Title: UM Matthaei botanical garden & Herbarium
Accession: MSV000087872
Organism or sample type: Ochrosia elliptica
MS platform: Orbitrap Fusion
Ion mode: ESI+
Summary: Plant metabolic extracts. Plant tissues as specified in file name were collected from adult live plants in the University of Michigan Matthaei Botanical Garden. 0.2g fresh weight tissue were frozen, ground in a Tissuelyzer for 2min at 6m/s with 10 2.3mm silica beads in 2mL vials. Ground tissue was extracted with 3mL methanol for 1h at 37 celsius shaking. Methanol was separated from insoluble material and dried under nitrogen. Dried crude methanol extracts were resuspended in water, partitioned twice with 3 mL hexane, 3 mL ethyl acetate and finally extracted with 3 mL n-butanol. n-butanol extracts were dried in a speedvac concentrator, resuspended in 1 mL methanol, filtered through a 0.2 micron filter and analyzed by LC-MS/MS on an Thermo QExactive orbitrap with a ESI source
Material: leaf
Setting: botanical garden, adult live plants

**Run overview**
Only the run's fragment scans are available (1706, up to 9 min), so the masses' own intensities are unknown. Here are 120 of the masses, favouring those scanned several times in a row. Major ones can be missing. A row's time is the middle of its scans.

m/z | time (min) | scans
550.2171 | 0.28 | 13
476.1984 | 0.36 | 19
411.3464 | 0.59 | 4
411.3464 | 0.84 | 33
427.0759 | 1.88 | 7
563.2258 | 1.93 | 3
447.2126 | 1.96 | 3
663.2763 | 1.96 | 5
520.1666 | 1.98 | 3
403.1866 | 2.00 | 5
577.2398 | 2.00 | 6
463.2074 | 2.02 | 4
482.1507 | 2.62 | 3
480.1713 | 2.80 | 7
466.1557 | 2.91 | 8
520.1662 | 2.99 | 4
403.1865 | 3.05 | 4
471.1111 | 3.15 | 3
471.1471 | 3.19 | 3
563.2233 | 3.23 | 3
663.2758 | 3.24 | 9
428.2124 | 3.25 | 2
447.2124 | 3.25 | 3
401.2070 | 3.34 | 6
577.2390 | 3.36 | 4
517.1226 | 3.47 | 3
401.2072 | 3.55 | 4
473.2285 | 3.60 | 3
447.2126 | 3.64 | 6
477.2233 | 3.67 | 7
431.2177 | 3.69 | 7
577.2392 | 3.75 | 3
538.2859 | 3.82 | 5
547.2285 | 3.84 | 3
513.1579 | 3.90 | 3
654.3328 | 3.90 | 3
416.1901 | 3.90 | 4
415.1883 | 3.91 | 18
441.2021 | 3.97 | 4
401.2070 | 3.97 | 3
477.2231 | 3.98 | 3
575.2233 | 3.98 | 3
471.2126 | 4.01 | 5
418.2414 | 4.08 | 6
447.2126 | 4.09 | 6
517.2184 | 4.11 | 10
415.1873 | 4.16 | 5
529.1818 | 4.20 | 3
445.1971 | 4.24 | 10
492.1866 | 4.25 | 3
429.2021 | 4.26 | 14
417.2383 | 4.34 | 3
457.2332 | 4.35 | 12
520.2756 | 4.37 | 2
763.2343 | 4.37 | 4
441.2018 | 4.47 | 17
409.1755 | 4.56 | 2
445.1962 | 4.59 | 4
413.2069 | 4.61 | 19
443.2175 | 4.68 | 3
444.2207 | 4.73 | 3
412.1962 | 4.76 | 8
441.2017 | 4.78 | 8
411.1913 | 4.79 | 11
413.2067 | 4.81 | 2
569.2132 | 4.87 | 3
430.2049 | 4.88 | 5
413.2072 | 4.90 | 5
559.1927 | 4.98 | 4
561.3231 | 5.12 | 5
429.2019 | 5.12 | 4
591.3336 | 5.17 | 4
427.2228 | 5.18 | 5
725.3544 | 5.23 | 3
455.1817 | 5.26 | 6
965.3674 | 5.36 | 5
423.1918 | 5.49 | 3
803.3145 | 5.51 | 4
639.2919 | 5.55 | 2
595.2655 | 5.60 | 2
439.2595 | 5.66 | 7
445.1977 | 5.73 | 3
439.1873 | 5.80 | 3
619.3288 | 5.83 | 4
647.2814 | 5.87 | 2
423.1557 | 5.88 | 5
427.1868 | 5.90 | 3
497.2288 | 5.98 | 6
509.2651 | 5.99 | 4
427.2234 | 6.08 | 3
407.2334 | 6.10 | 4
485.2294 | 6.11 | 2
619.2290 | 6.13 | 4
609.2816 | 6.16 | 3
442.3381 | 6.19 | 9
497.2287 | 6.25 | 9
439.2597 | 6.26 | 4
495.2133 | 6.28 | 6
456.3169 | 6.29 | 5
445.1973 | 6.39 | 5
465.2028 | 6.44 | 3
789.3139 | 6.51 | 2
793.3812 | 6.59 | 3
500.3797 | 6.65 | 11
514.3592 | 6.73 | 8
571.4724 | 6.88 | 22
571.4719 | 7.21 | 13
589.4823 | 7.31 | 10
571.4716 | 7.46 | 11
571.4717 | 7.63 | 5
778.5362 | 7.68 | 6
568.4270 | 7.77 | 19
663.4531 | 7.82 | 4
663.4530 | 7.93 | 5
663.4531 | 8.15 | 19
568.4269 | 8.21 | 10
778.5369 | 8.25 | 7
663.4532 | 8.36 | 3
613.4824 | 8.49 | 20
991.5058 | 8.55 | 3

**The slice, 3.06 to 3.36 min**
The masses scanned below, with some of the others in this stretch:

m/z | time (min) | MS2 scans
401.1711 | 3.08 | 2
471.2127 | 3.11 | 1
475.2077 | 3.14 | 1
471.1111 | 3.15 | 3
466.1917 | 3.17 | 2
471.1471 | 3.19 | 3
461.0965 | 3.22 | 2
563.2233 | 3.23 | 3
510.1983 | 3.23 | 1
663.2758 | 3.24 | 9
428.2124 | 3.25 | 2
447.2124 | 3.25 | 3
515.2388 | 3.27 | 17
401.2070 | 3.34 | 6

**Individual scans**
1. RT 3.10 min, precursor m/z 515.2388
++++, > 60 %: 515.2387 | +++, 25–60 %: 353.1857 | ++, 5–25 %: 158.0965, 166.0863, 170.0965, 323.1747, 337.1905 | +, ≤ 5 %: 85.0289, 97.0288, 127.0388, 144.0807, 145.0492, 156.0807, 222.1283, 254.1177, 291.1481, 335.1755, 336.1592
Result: [M+H]+ of C27H34N2O8; a weak lead is CC=C1CN2C3CC1C(COC1OC(CO)C(O)C(O)C1O)(C(=O)OC)C2Cc1c3[nH]c2ccccc12 or something close to it.
Peak formulas, by exact mass: m/z 85.0289 C4H5O2+ | m/z 97.0288 C5H5O2+ | m/z 127.0388 C6H7O3+ | m/z 144.0807 C10H10N+ | m/z 145.0492 C6H9O4+ | m/z 156.0807 C11H10N+ | m/z 158.0965 C11H12N+ | m/z 166.0863 C9H12NO2+ | m/z 170.0965 C12H12N+ | m/z 222.1283 C16H16N+ | m/z 254.1177 C16H16NO2+ | m/z 291.1481 C19H19N2O+ | m/z 323.1747 C20H23N2O2+ | m/z 335.1755 C21H23N2O2+ | m/z 336.1592 C21H22NO3+ | m/z 337.1905 C21H25N2O2+ | m/z 353.1857 C21H25N2O3+ | m/z 515.2387 C27H35N2O8+ (precursor)

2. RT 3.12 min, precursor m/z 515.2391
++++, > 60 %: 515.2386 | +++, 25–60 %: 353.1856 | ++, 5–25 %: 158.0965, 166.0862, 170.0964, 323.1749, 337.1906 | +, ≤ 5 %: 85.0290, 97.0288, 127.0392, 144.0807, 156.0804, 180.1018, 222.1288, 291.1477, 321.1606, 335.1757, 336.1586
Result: [M+H]+ of C27H34N2O8; a weak lead is CC=C1CN2C3CC1C(COC1OC(CO)C(O)C(O)C1O)(C(=O)OC)C2Cc1c3[nH]c2ccccc12 or something close to it.
Peak formulas, by exact mass: m/z 85.0290 C4H5O2+ | m/z 97.0288 C5H5O2+ | m/z 127.0392 C6H7O3+ | m/z 144.0807 C10H10N+ | m/z 156.0804 C11H10N+ | m/z 158.0965 C11H12N+ | m/z 166.0862 C9H12NO2+ | m/z 170.0964 C12H12N+ | m/z 180.1018 C10H14NO2+ | m/z 222.1288 C16H16N+ | m/z 321.1606 C20H21N2O2+ | m/z 323.1749 C20H23N2O2+ | m/z 335.1757 C21H23N2O2+ | m/z 336.1586 C21H22NO3+ | m/z 337.1906 C21H25N2O2+ | m/z 353.1856 C21H25N2O3+ | m/z 515.2386 C27H35N2O8+ (precursor)

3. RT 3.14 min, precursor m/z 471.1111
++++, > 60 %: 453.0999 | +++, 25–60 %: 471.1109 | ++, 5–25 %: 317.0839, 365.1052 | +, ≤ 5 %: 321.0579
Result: Likely formula C18H24O13 ([M+Na]+, ion C18H24NaO13+). This scan alone may not settle the call.
Peak formulas, by exact mass: m/z 317.0839 C11H18NaO9+ | m/z 453.0999 C18H22NaO12+ (loss of H2O) | m/z 471.1109 C18H24NaO13+ (precursor)

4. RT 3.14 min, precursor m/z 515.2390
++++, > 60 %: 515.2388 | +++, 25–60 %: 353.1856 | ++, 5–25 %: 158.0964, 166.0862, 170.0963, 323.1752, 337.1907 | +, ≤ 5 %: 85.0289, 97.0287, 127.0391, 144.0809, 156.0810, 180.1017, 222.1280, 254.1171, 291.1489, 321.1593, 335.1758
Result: [M+H]+ of C27H34N2O8; a weak lead is CC=C1CN2C3CC1C(COC1OC(CO)C(O)C(O)C1O)(C(=O)OC)C2Cc1c3[nH]c2ccccc12 or something close to it.
Peak formulas, by exact mass: m/z 85.0289 C4H5O2+ | m/z 97.0287 C5H5O2+ | m/z 127.0391 C6H7O3+ | m/z 144.0809 C10H10N+ | m/z 156.0810 C11H10N+ | m/z 158.0964 C11H12N+ | m/z 166.0862 C9H12NO2+ | m/z 170.0963 C12H12N+ | m/z 180.1017 C10H14NO2+ | m/z 222.1280 C16H16N+ | m/z 254.1171 C16H16NO2+ | m/z 291.1489 C19H19N2O+ | m/z 321.1593 C20H21N2O2+ | m/z 323.1752 C20H23N2O2+ | m/z 335.1758 C21H23N2O2+ | m/z 337.1907 C21H25N2O2+ | m/z 353.1856 C21H25N2O3+ | m/z 515.2388 C27H35N2O8+ (precursor)

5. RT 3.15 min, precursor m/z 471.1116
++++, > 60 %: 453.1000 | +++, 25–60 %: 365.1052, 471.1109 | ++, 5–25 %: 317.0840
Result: Likely formula C18H24O13 ([M+Na]+, ion C18H24NaO13+). This scan alone may not settle the call.
Peak formulas, by exact mass: m/z 317.0840 C11H18NaO9+ | m/z 453.1000 C18H22NaO12+ (loss of H2O) | m/z 471.1109 C18H24NaO13+ (precursor)

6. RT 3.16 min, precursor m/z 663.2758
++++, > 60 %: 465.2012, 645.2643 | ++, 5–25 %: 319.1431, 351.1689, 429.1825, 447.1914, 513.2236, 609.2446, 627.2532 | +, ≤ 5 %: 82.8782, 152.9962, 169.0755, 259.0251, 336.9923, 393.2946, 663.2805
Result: Best ion formula, uncertain: C32H43N2O13+.
Peak formulas, by exact mass: m/z 319.1431 C20H19N2O2+ | m/z 351.1689 C21H23N2O3+ | m/z 447.1914 C23H29NO8+• | m/z 465.2012 C26H29N2O6+ | m/z 513.2236 C27H33N2O8+ | m/z 609.2446 C32H37N2O10+ (loss of 3 H2O) | m/z 627.2532 C32H39N2O11+ (loss of 2 H2O) | m/z 645.2643 C32H41N2O12+ (loss of H2O) | m/z 663.2805 C32H43N2O13+ (precursor)

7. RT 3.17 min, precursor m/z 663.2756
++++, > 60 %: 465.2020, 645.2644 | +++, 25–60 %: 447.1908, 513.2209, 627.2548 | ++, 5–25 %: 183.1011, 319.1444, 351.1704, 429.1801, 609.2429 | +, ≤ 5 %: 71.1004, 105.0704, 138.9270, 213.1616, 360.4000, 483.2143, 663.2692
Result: Best ion formula, uncertain: C32H43N2O13+.
Peak formulas, by exact mass: m/z 183.1011 C10H15O3+ | m/z 319.1444 C20H19N2O2+ | m/z 351.1704 C21H23N2O3+ | m/z 447.1908 C23H29NO8+• | m/z 465.2020 C26H29N2O6+ | m/z 513.2209 C24H35NO11+• | m/z 609.2429 C32H37N2O10+ (loss of 3 H2O) | m/z 627.2548 C32H39N2O11+ (loss of 2 H2O) | m/z 645.2644 C32H41N2O12+ (loss of H2O) | m/z 663.2692 C32H43N2O13+ (precursor)

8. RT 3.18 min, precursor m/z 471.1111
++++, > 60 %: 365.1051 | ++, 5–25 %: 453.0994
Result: Best ion formula, uncertain: C18H24NaO13+. This scan alone may not settle the call.

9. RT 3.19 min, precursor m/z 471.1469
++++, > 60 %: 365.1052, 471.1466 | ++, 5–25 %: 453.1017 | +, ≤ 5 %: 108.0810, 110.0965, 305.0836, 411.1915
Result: Formula candidates: C27H24N2O4P+ 0.22; C16H27N2O14+ 0.19.

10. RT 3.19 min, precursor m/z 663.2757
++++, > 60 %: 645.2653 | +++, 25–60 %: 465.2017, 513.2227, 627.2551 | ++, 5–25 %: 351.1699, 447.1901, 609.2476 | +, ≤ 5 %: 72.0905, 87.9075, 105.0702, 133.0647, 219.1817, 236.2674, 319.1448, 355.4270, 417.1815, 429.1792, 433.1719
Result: Best ion formula, uncertain: C32H43N2O13+.
Peak formulas, by exact mass: m/z 105.0702 C8H9+ | m/z 319.1448 C20H19N2O2+ | m/z 351.1699 C21H23N2O3+ | m/z 447.1901 C23H29NO8+• | m/z 465.2017 C26H29N2O6+ | m/z 513.2227 C27H33N2O8+ | m/z 609.2476 C32H37N2O10+ (loss of 3 H2O) | m/z 627.2551 C32H39N2O11+ (loss of 2 H2O) | m/z 645.2653 C32H41N2O12+ (loss of H2O)

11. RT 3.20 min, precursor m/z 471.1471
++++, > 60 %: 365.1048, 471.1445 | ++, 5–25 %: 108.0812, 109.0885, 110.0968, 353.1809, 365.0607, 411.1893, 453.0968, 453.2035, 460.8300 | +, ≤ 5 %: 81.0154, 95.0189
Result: Small ions: 110.0968 C7H12N+, 108.0812 C7H10N+.

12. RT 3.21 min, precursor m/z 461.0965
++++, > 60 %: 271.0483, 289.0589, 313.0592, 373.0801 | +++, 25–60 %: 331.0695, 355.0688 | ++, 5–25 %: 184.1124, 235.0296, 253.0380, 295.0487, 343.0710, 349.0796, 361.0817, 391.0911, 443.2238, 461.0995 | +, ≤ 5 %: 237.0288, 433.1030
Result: Reads as metal adduct ion.

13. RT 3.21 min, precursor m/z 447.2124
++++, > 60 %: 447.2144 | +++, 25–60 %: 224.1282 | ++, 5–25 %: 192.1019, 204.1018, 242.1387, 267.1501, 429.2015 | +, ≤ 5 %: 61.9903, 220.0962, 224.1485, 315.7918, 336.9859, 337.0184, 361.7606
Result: Likely formula C23H30N2O7 ([M+H]+, ion C23H31N2O7+).
Peak formulas, by exact mass: m/z 192.1019 C11H14NO2+ | m/z 204.1018 C12H14NO2+ | m/z 220.0962 C12H14NO3+ | m/z 224.1282 C12H18NO3+ | m/z 224.1485 C9H22NO5+ | m/z 242.1387 C12H20NO4+ | m/z 267.1501 C17H19N2O+ | m/z 429.2015 C23H29N2O6+ (loss of H2O) | m/z 447.2144 C23H31N2O7+ (precursor)

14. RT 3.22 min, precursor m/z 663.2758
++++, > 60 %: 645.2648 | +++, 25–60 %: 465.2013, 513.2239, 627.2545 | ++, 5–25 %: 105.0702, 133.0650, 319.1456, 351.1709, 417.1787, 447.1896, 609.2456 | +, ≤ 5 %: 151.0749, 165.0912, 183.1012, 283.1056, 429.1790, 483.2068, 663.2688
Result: Best ion formula, uncertain: C32H43N2O13+.
Peak formulas, by exact mass: m/z 105.0702 C8H9+ | m/z 133.0650 C9H9O+ | m/z 319.1456 C20H19N2O2+ | m/z 351.1709 C21H23N2O3+ | m/z 465.2013 C26H29N2O6+ | m/z 513.2239 C27H33N2O8+ | m/z 609.2456 C32H37N2O10+ (loss of 3 H2O) | m/z 627.2545 C32H39N2O11+ (loss of 2 H2O) | m/z 645.2648 C32H41N2O12+ (loss of H2O) | m/z 663.2688 C32H43N2O13+ (precursor)

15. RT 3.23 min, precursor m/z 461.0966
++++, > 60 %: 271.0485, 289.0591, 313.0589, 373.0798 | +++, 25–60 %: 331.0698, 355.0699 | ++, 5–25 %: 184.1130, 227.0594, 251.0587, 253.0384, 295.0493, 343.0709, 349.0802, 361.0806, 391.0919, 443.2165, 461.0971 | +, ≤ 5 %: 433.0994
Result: Reads as metal adduct ion.

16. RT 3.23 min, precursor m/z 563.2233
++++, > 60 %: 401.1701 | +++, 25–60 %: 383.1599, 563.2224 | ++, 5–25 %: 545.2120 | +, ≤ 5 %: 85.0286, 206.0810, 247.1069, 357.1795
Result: Likely formula C27H34N2O11 ([M+H]+, ion C27H35N2O11+). Likely class: Indoles and derivatives.
Peak formulas, by exact mass: m/z 206.0810 C11H12NO3+ | m/z 383.1599 C21H23N2O5+ | m/z 401.1701 C21H25N2O6+ | m/z 545.2120 C27H33N2O10+ (loss of H2O) | m/z 563.2224 C27H35N2O11+ (precursor)

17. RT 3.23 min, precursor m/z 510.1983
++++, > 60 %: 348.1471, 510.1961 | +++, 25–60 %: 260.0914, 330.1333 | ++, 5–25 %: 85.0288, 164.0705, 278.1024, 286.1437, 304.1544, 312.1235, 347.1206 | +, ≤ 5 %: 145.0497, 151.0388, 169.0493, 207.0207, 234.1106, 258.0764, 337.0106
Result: Likely formula C24H31NO11 ([M+H]+, ion C24H32NO11+). Likely class: Prenol lipids.
Ranked candidates for C24H31NO11 [M+H]+: C=CC1C(OC2OC(CO)C(O)C(O)C2O)OC=C(C(=O)O)C1CC1NCCc2cc(O)c(O)cc21 (in silico) 0.21 | C=CC1C(OC2OC(CO)C(O)C(O)C2O)OC=C(C(=O)O)C1C=CC1=CC(C(=O)O)=CN(CC)C1 0.04 | not listed 0.75
Peak formulas, by exact mass: m/z 85.0288 C4H5O2+ | m/z 164.0705 C9H10NO2+ | m/z 169.0493 C8H9O4+ | m/z 260.0914 C14H14NO4+ | m/z 278.1024 C14H16NO5+ | m/z 286.1437 C17H20NO3+ | m/z 304.1544 C17H22NO4+ | m/z 312.1235 C18H18NO4+ | m/z 330.1333 C18H20NO5+ | m/z 347.1206 C14H21NO9+• | m/z 510.1961 C24H32NO11+ (precursor)

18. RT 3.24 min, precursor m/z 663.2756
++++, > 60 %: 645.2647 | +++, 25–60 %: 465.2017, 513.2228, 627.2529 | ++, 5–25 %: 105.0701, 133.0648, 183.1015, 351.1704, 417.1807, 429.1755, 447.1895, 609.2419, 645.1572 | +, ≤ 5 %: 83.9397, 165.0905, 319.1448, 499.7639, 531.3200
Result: Best ion formula, uncertain: C32H43N2O13+.
Peak formulas, by exact mass: m/z 105.0701 C8H9+ | m/z 133.0648 C9H9O+ | m/z 165.0905 C10H13O2+ | m/z 183.1015 C10H15O3+ | m/z 319.1448 C20H19N2O2+ | m/z 351.1704 C21H23N2O3+ | m/z 429.1755 C20H29O10+ | m/z 465.2017 C26H29N2O6+ | m/z 513.2228 C27H33N2O8+ | m/z 627.2529 C32H39N2O11+ (loss of 2 H2O) | m/z 645.2647 C32H41N2O12+ (loss of H2O)

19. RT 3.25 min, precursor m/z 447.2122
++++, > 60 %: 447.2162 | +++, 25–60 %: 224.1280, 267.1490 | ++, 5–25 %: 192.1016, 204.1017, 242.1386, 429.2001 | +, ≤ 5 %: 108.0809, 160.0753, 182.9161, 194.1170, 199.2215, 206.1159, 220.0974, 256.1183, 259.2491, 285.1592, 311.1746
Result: Losses from the precursor: C6H12O6 to 267.1490. Formula candidates: C23H31N2O7+ 0.85. If right, neutral C23H30N2O7, [M+H]+. Under C23H31N2O7+: assigned product ions: 311.1746 C19H23N2O2+, 285.1592 C17H21N2O2+, 267.1490 C17H19N2O+, 256.1183 C12H18NO5+, 242.1386 C12H20NO4+, 224.1280 C12H18NO3+, 220.0974 C12H14NO3+, 204.1017 C12H14NO2+, 194.1170 C11H16NO2+, 192.1016 C11H14NO2+, 160.0753 C10H10NO+, 108.0809 C7H10N+.

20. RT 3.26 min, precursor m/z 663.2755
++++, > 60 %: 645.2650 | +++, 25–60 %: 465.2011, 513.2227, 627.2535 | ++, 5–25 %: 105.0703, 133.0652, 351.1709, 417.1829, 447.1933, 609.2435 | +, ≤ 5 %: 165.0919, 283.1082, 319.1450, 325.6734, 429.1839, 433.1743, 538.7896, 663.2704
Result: Best ion formula, uncertain: C32H43N2O13+.
Peak formulas, by exact mass: m/z 105.0703 C8H9+ | m/z 133.0652 C9H9O+ | m/z 283.1082 C16H15N2O3+ | m/z 319.1450 C20H19N2O2+ | m/z 351.1709 C21H23N2O3+ | m/z 465.2011 C26H29N2O6+ | m/z 513.2227 C27H33N2O8+ | m/z 609.2435 C32H37N2O10+ (loss of 3 H2O) | m/z 627.2535 C32H39N2O11+ (loss of 2 H2O) | m/z 645.2650 C32H41N2O12+ (loss of H2O) | m/z 663.2704 C32H43N2O13+ (precursor)

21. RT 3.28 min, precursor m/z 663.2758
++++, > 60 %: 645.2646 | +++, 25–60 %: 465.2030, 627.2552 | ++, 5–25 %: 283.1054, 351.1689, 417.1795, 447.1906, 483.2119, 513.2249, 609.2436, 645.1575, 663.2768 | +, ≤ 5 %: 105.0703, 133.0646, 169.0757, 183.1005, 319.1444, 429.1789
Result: Best ion formula, uncertain: C32H43N2O13+.
Peak formulas, by exact mass: m/z 351.1689 C21H23N2O3+ | m/z 465.2030 C26H29N2O6+ | m/z 483.2119 C26H31N2O7+ | m/z 513.2249 C27H33N2O8+ | m/z 609.2436 C32H37N2O10+ (loss of 3 H2O) | m/z 627.2552 C32H39N2O11+ (loss of 2 H2O) | m/z 645.2646 C32H41N2O12+ (loss of H2O) | m/z 663.2768 C32H43N2O13+ (precursor)

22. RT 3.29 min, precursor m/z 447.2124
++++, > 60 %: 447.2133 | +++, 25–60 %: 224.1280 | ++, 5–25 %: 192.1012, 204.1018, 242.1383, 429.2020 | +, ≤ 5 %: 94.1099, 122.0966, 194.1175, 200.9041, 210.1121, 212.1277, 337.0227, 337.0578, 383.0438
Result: Likely formula C23H30N2O7 ([M+H]+, ion C23H31N2O7+).
Peak formulas, by exact mass: m/z 122.0966 C8H12N+ | m/z 192.1012 C11H14NO2+ | m/z 194.1175 C11H16NO2+ | m/z 204.1018 C12H14NO2+ | m/z 210.1121 C11H16NO3+ | m/z 212.1277 C11H18NO3+ | m/z 224.1280 C12H18NO3+ | m/z 242.1383 C12H20NO4+ | m/z 429.2020 C23H29N2O6+ (loss of H2O) | m/z 447.2133 C23H31N2O7+ (precursor)

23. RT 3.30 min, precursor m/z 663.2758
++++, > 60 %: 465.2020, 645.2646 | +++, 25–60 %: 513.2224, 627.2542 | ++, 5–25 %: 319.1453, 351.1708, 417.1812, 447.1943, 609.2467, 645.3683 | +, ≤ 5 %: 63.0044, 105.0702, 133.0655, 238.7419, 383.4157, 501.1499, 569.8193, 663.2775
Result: Best ion formula, uncertain: C32H43N2O13+.
Peak formulas, by exact mass: m/z 105.0702 C8H9+ | m/z 319.1453 C20H19N2O2+ | m/z 351.1708 C21H23N2O3+ | m/z 465.2020 C26H29N2O6+ | m/z 513.2224 C27H33N2O8+ | m/z 609.2467 C32H37N2O10+ (loss of 3 H2O) | m/z 627.2542 C32H39N2O11+ (loss of 2 H2O) | m/z 645.2646 C32H41N2O12+ (loss of H2O) | m/z 663.2775 C32H43N2O13+ (precursor)

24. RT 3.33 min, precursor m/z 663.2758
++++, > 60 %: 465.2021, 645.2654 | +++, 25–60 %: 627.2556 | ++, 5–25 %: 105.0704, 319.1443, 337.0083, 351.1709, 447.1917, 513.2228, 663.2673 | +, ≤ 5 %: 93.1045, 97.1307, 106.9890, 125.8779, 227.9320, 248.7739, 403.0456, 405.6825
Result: Best ion formula, uncertain: C32H43N2O13+.
Peak formulas, by exact mass: m/z 105.0704 C8H9+ | m/z 319.1443 C20H19N2O2+ | m/z 351.1709 C21H23N2O3+ | m/z 465.2021 C26H29N2O6+ | m/z 513.2228 C27H33N2O8+ | m/z 627.2556 C32H39N2O11+ (loss of 2 H2O) | m/z 645.2654 C32H41N2O12+ (loss of H2O)

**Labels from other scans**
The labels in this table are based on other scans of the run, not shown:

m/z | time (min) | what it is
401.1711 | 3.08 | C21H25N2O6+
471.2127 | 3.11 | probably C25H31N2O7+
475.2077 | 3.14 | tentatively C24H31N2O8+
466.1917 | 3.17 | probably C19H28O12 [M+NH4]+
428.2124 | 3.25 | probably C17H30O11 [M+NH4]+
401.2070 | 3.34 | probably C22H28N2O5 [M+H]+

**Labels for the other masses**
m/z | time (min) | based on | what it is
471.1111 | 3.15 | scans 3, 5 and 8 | probably C18H24O13 [M+Na]+
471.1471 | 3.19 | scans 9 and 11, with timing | probably [M+Na]+ of the molecule that gives 466.1917 (C19H28O12)
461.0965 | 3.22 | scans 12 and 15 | probably a metal adduct ion
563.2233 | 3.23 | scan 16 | probably C27H34N2O11 [M+H]+
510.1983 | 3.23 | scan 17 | probably C24H31NO11 [M+H]+
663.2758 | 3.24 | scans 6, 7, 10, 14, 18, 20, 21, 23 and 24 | tentatively C32H43N2O13+
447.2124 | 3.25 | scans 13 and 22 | probably C23H30N2O7 [M+H]+
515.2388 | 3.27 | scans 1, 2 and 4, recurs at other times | tentatively CC=C1CN2C3CC1C(COC1OC(CO)C(O)C(O)C1O)(C(=O)OC)C2Cc1c3[nH]c2ccccc12 or an isomer, C27H34N2O8 [M+H]+ (perhaps background, or a peak's tail)

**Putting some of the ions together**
- At 3.17 min, 2 masses probably come from one molecule, C19H28O12: 466.1917 [M+NH4]+ and 471.1471 [M+Na]+.